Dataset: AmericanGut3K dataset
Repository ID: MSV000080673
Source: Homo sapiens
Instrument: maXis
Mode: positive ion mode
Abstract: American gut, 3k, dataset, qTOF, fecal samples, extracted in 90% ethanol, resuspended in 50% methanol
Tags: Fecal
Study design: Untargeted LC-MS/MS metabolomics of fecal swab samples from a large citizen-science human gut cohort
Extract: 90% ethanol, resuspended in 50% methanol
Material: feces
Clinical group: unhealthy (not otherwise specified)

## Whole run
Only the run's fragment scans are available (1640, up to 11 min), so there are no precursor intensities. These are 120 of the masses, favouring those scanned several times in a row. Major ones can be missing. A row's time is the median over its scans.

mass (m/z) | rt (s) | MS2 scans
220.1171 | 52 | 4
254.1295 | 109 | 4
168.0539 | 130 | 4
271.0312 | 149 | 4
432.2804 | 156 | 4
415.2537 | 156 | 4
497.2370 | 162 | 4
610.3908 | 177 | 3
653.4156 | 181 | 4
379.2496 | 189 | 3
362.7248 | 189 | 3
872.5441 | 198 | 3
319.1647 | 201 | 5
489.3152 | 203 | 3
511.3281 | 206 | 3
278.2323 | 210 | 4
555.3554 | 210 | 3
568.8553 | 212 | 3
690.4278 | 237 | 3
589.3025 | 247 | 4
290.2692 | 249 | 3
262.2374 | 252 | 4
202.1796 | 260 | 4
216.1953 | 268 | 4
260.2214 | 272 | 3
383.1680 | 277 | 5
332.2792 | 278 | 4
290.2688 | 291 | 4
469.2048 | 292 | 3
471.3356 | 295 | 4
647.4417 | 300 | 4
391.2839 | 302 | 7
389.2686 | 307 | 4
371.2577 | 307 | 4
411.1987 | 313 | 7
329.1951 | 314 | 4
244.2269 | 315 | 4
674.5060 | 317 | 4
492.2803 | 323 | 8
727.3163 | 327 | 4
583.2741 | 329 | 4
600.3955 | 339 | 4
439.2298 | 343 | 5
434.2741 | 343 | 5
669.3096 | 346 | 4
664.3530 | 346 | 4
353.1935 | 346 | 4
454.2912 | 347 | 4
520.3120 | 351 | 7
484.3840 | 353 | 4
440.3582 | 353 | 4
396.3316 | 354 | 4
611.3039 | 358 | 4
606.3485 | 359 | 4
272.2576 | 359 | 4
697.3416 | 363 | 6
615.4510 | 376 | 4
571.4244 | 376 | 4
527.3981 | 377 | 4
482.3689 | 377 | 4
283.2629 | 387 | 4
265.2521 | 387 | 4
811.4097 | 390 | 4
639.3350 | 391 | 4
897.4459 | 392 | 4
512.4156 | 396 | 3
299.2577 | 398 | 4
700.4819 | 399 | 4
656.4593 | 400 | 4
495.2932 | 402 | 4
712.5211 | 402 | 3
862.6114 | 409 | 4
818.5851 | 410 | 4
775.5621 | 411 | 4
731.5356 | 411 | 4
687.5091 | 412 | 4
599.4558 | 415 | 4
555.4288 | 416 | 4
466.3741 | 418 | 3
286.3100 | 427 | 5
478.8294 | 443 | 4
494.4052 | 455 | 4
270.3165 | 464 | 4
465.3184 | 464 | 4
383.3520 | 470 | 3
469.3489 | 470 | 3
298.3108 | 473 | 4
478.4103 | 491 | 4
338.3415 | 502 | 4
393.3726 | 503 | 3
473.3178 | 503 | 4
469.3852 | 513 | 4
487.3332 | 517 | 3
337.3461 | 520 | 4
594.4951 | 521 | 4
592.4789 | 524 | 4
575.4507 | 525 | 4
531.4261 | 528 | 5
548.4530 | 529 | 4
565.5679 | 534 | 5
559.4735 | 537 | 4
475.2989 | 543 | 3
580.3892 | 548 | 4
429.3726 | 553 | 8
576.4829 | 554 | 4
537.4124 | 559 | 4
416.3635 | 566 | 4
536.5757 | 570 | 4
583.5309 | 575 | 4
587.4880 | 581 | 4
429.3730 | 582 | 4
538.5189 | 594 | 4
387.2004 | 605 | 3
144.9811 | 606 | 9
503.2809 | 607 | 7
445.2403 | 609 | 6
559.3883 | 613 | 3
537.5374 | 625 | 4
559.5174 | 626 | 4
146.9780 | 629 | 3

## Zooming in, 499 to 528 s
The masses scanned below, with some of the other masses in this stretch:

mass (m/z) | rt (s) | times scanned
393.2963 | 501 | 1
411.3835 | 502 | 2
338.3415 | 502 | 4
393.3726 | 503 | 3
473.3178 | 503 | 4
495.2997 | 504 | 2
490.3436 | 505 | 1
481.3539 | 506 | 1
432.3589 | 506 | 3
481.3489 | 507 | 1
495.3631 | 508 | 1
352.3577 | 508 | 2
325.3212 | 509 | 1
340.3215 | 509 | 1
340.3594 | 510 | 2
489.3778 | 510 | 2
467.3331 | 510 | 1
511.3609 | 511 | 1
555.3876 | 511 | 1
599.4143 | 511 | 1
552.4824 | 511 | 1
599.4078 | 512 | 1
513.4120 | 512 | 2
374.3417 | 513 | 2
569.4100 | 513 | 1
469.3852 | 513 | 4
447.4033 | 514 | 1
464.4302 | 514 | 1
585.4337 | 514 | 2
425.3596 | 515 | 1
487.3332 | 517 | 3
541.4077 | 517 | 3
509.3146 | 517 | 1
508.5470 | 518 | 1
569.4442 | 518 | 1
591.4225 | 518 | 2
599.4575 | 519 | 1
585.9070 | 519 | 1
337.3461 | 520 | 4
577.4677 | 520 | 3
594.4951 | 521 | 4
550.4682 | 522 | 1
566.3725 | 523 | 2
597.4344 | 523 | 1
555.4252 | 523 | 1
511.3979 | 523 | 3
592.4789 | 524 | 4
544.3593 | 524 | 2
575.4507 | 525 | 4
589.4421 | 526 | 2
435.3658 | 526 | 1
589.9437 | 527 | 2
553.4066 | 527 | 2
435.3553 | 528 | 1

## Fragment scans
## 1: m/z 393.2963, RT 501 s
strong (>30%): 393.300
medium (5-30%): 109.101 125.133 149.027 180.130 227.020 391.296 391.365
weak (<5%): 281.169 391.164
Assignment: Small ions: 125.133 C9H17+, 109.101 C8H13+.

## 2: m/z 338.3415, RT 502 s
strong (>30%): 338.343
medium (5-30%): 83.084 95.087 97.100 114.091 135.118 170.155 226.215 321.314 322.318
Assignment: Composition C22H44NO+; not identified further. A better scan would help confirm this.

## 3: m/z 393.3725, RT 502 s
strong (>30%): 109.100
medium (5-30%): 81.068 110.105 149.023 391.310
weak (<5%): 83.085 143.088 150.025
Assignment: Composition C26H49O2+; not identified further. A better scan would help confirm this.

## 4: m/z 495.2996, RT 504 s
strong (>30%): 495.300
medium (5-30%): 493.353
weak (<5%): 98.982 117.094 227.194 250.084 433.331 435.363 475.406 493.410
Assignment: Tentative composition C31H40N2NaO2+. Another ion of the same compound would help confirm this.

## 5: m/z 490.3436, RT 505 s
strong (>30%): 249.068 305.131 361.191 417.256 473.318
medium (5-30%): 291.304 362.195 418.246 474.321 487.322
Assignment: Assigned product ions: 473.318 C31H41N2O2+, 418.246 C26H32N3O2+, 361.191 C23H25N2O2+. Tentative composition C31H44N3O2+.

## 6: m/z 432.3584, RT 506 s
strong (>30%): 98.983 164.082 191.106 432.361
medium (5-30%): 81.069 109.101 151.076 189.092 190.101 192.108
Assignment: Small ions: 109.101 C8H13+, 81.069 C6H9+.

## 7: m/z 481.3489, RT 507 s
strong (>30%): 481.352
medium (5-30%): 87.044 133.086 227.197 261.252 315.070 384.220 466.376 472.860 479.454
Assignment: Tentative composition C26H50NaO6+. Another ion of the same compound would help confirm this.

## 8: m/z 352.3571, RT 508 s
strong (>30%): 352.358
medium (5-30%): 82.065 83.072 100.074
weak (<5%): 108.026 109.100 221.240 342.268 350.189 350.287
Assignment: Tentative composition C23H46NO+. A better scan would help confirm this.

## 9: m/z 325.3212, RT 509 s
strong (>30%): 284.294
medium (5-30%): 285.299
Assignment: Tentative composition C20H41N2O+. A better scan would help confirm this.

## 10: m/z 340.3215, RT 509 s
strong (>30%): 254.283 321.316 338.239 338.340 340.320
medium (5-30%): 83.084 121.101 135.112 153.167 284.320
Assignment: Small ions: 135.112 C5H15N2O2+, 121.101 C9H13+.

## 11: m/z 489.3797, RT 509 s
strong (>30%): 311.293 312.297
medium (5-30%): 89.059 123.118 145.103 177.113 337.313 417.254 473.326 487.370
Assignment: Composition C27H53O7+; not identified further. A better scan would help confirm this.

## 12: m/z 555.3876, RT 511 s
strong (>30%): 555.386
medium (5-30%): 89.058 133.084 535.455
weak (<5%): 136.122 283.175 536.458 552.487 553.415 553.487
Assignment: Composition C29H56NaO8+; not identified further. Another ion of the same compound would help confirm this.

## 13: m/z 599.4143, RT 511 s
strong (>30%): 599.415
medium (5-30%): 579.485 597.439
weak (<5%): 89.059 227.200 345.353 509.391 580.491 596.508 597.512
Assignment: Fragments: 345.353 C25H45+, 227.200 C14H27O2+. Tentative composition C33H59O9+.

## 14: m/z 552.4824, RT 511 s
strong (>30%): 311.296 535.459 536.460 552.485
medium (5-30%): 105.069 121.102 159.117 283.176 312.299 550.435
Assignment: Tentative composition C30H66NO7+. A better scan would help confirm this.

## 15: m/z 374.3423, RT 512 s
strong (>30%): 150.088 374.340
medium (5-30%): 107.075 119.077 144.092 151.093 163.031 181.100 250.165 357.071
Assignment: Tentative composition C25H44NO+. A better scan would help confirm this.

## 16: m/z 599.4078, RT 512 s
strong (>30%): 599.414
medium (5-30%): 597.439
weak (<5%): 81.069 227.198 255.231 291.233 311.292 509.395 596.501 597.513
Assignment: Small ions: 81.069 C6H9+.

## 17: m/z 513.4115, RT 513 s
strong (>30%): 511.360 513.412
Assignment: Tentative composition C28H58NaO6+. Another ion of the same compound would help confirm this.

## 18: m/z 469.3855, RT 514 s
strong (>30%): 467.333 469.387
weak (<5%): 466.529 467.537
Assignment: Tentative composition C26H54NaO5+. Another ion of the same compound would help confirm this.

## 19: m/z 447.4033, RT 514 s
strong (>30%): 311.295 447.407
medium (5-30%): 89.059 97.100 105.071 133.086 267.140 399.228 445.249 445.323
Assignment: Small ions: 97.100 C7H13+, 89.059 C4H9O2+.

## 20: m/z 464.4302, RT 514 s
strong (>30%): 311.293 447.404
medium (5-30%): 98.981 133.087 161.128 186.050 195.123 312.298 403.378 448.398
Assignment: Tentative composition C26H58NO5+. A better scan would help confirm this. Much of the strong signal is not assigned to this ion.

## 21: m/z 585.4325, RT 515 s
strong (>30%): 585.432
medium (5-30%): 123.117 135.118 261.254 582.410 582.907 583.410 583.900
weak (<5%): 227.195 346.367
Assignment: Tentative composition C40H57O3+. A better scan would help confirm this.

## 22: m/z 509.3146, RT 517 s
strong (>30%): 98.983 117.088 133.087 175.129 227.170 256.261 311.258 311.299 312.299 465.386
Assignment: Tentative composition C30H47NaO3P+. Another ion of the same compound would help confirm this.

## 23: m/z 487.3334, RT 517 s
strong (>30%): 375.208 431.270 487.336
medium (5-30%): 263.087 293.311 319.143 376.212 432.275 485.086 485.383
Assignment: Assigned ions: 431.270 C26H40O3P+, 375.208 C22H32O3P+, 319.143 C18H24O3P+. Tentative composition C30H48O3P+.

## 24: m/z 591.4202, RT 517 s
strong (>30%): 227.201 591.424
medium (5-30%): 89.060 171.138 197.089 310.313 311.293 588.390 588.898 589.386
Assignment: Small ions: 171.138 C10H19O2+, 89.060 C4H9O2+.

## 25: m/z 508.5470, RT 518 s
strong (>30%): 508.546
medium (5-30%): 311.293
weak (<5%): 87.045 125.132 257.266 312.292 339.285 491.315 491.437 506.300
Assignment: Tentative composition C34H70NO+. A better scan would help confirm this.

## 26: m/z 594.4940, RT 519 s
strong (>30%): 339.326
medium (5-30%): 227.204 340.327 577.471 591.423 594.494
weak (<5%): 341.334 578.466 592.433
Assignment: Tentative composition C32H68NO8+. Another ion of the same compound would help confirm this. Much of the strong signal is not assigned to this ion.

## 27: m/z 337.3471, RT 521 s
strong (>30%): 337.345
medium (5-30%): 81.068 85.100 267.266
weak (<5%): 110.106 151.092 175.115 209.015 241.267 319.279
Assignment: Tentative composition C23H45O+. A better scan would help confirm this.

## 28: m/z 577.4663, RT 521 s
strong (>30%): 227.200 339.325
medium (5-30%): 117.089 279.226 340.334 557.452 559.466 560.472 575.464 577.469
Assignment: Peaks explained: 339.325 C22H43O2+, 227.200 C14H27O2+. C32H65O8+; most likely C32H64O8 as [M+H]+. No structure assigned.
Chance of each structure for C32H64O8 [M+H]+: CCCCCCCCCCCCCCCCCC(=O)OCCCCOCCOCCOCCOCCOCCO, p=0.19 | CCCCCCCCCCCCCCCCCCCC(=O)OCCOCCOCCOCCOCCOCCO (in silico), p=0.13 | CCCCCCCCC=CCCCCCCCCOCCOCCOCCOCCOCCOCCOCCO, p=0.03 | none of these, p=0.65

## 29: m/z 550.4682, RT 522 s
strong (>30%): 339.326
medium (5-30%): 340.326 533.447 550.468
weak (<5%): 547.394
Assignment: C30H64NO7+; most likely C30H60O7 as [M+NH4]+. No structure assigned. Much of the strong signal is not assigned to this ion.

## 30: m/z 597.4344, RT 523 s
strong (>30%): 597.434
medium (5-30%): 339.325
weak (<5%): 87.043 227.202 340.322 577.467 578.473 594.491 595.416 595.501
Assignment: Tentative composition C32H62NaO8+. Another ion of the same compound would help confirm this.

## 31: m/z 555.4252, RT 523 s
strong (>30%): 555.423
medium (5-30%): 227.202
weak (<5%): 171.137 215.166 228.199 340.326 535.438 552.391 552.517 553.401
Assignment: Comes out with scan 29, and together they fit one molecule, C30H60O7, as [M+NH4]+ there and [M+Na]+ here. The ion is then C30H60NaO7+.

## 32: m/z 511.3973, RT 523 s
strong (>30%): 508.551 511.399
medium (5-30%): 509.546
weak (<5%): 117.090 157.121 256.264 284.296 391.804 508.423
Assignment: Tentative composition C28H56NaO6+. A better scan would help confirm this.

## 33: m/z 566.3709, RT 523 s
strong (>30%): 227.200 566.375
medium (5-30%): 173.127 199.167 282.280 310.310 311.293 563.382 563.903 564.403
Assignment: No annotation.

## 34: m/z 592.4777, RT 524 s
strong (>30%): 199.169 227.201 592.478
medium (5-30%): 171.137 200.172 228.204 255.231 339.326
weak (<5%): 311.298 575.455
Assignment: Tentative composition C32H66NO8+. Another ion of the same compound would help confirm this.

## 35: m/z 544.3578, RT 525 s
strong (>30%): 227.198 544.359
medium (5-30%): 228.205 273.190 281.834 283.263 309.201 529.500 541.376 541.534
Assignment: No annotation.

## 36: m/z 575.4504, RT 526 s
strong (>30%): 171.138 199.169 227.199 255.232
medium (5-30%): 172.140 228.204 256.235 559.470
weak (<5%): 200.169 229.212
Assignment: Assigned product ions: 227.199 C14H27O2+, 199.169 C12H23O2+, 171.138 C10H19O2+. Tentative composition C32H63O8+.
Chance of each structure for C32H62O8 [M+H]+: CCCCCCCCCCCCCC(=O)OCCOCCOCCOCCOCCOC(=O)CCCCCCC (in silico), p=0.16 | none of these, p=0.84

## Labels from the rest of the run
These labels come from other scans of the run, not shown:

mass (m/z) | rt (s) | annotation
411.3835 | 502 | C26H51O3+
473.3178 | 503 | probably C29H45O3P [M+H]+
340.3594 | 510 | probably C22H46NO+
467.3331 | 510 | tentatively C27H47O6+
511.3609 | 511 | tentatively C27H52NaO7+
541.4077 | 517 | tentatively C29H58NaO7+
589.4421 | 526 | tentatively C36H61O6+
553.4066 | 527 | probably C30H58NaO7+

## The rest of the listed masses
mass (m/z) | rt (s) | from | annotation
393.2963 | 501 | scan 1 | unlabelled
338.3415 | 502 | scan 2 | probably C22H44NO+
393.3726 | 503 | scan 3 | probably C26H49O2+
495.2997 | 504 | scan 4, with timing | tentatively C31H40N2NaO2+, though it may just be [M+Na]+ of the molecule that gives 473.3178 (C29H45O3P)
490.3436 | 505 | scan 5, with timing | tentatively C31H44N3O2+, though it may just be [M+NH4]+ of the molecule that gives 473.3178 (C29H45O3P)
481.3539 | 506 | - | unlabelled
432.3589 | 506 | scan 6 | unlabelled
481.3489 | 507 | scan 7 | tentatively C26H50NaO6+
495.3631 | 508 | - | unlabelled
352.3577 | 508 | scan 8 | tentatively C23H46NO+
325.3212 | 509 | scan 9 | tentatively C20H41N2O+
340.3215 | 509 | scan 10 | unlabelled
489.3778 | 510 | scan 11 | probably C27H53O7+
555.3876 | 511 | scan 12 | probably C29H56NaO8+
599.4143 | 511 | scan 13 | tentatively C33H59O9+
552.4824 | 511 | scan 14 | tentatively C30H66NO7+
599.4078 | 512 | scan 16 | unlabelled
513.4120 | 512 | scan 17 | tentatively C28H58NaO6+
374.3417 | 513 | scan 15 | tentatively C25H44NO+
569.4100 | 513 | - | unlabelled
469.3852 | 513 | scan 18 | tentatively C26H54NaO5+
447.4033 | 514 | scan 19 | unlabelled
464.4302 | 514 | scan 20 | tentatively C26H58NO5+ (the spectrum may be mixed)
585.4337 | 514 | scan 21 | tentatively C40H57O3+
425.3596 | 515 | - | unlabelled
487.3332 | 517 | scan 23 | tentatively C30H48O3P+
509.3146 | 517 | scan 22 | tentatively C30H47NaO3P+
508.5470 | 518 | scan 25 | tentatively C34H70NO+
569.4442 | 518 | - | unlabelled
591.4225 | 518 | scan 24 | unlabelled
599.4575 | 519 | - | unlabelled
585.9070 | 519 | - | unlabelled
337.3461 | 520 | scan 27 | tentatively C23H45O+
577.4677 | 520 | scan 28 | probably C32H64O8 [M+H]+
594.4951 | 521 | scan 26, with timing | probably [M+NH4]+ of the molecule that gives 577.4677 (C32H64O8)
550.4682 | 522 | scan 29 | probably C30H60O7 [M+NH4]+ (the spectrum may be mixed)
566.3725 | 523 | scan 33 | unlabelled
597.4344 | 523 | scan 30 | tentatively C32H62NaO8+
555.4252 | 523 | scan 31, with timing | probably [M+Na]+ of the molecule that gives 550.4682 (C30H60O7)
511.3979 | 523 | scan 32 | tentatively C28H56NaO6+
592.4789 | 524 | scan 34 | tentatively C32H66NO8+
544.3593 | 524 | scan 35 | unlabelled
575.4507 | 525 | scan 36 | tentatively C32H63O8+
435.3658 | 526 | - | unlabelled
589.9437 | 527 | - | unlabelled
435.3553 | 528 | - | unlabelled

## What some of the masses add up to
- At 520 s, 2 masses probably come from one molecule, C32H64O8: 577.4677 [M+H]+ and 594.4951 [M+NH4]+.
- At 522 s, 2 masses probably come from one molecule, C30H60O7: 550.4682 [M+NH4]+ and 555.4252 [M+Na]+.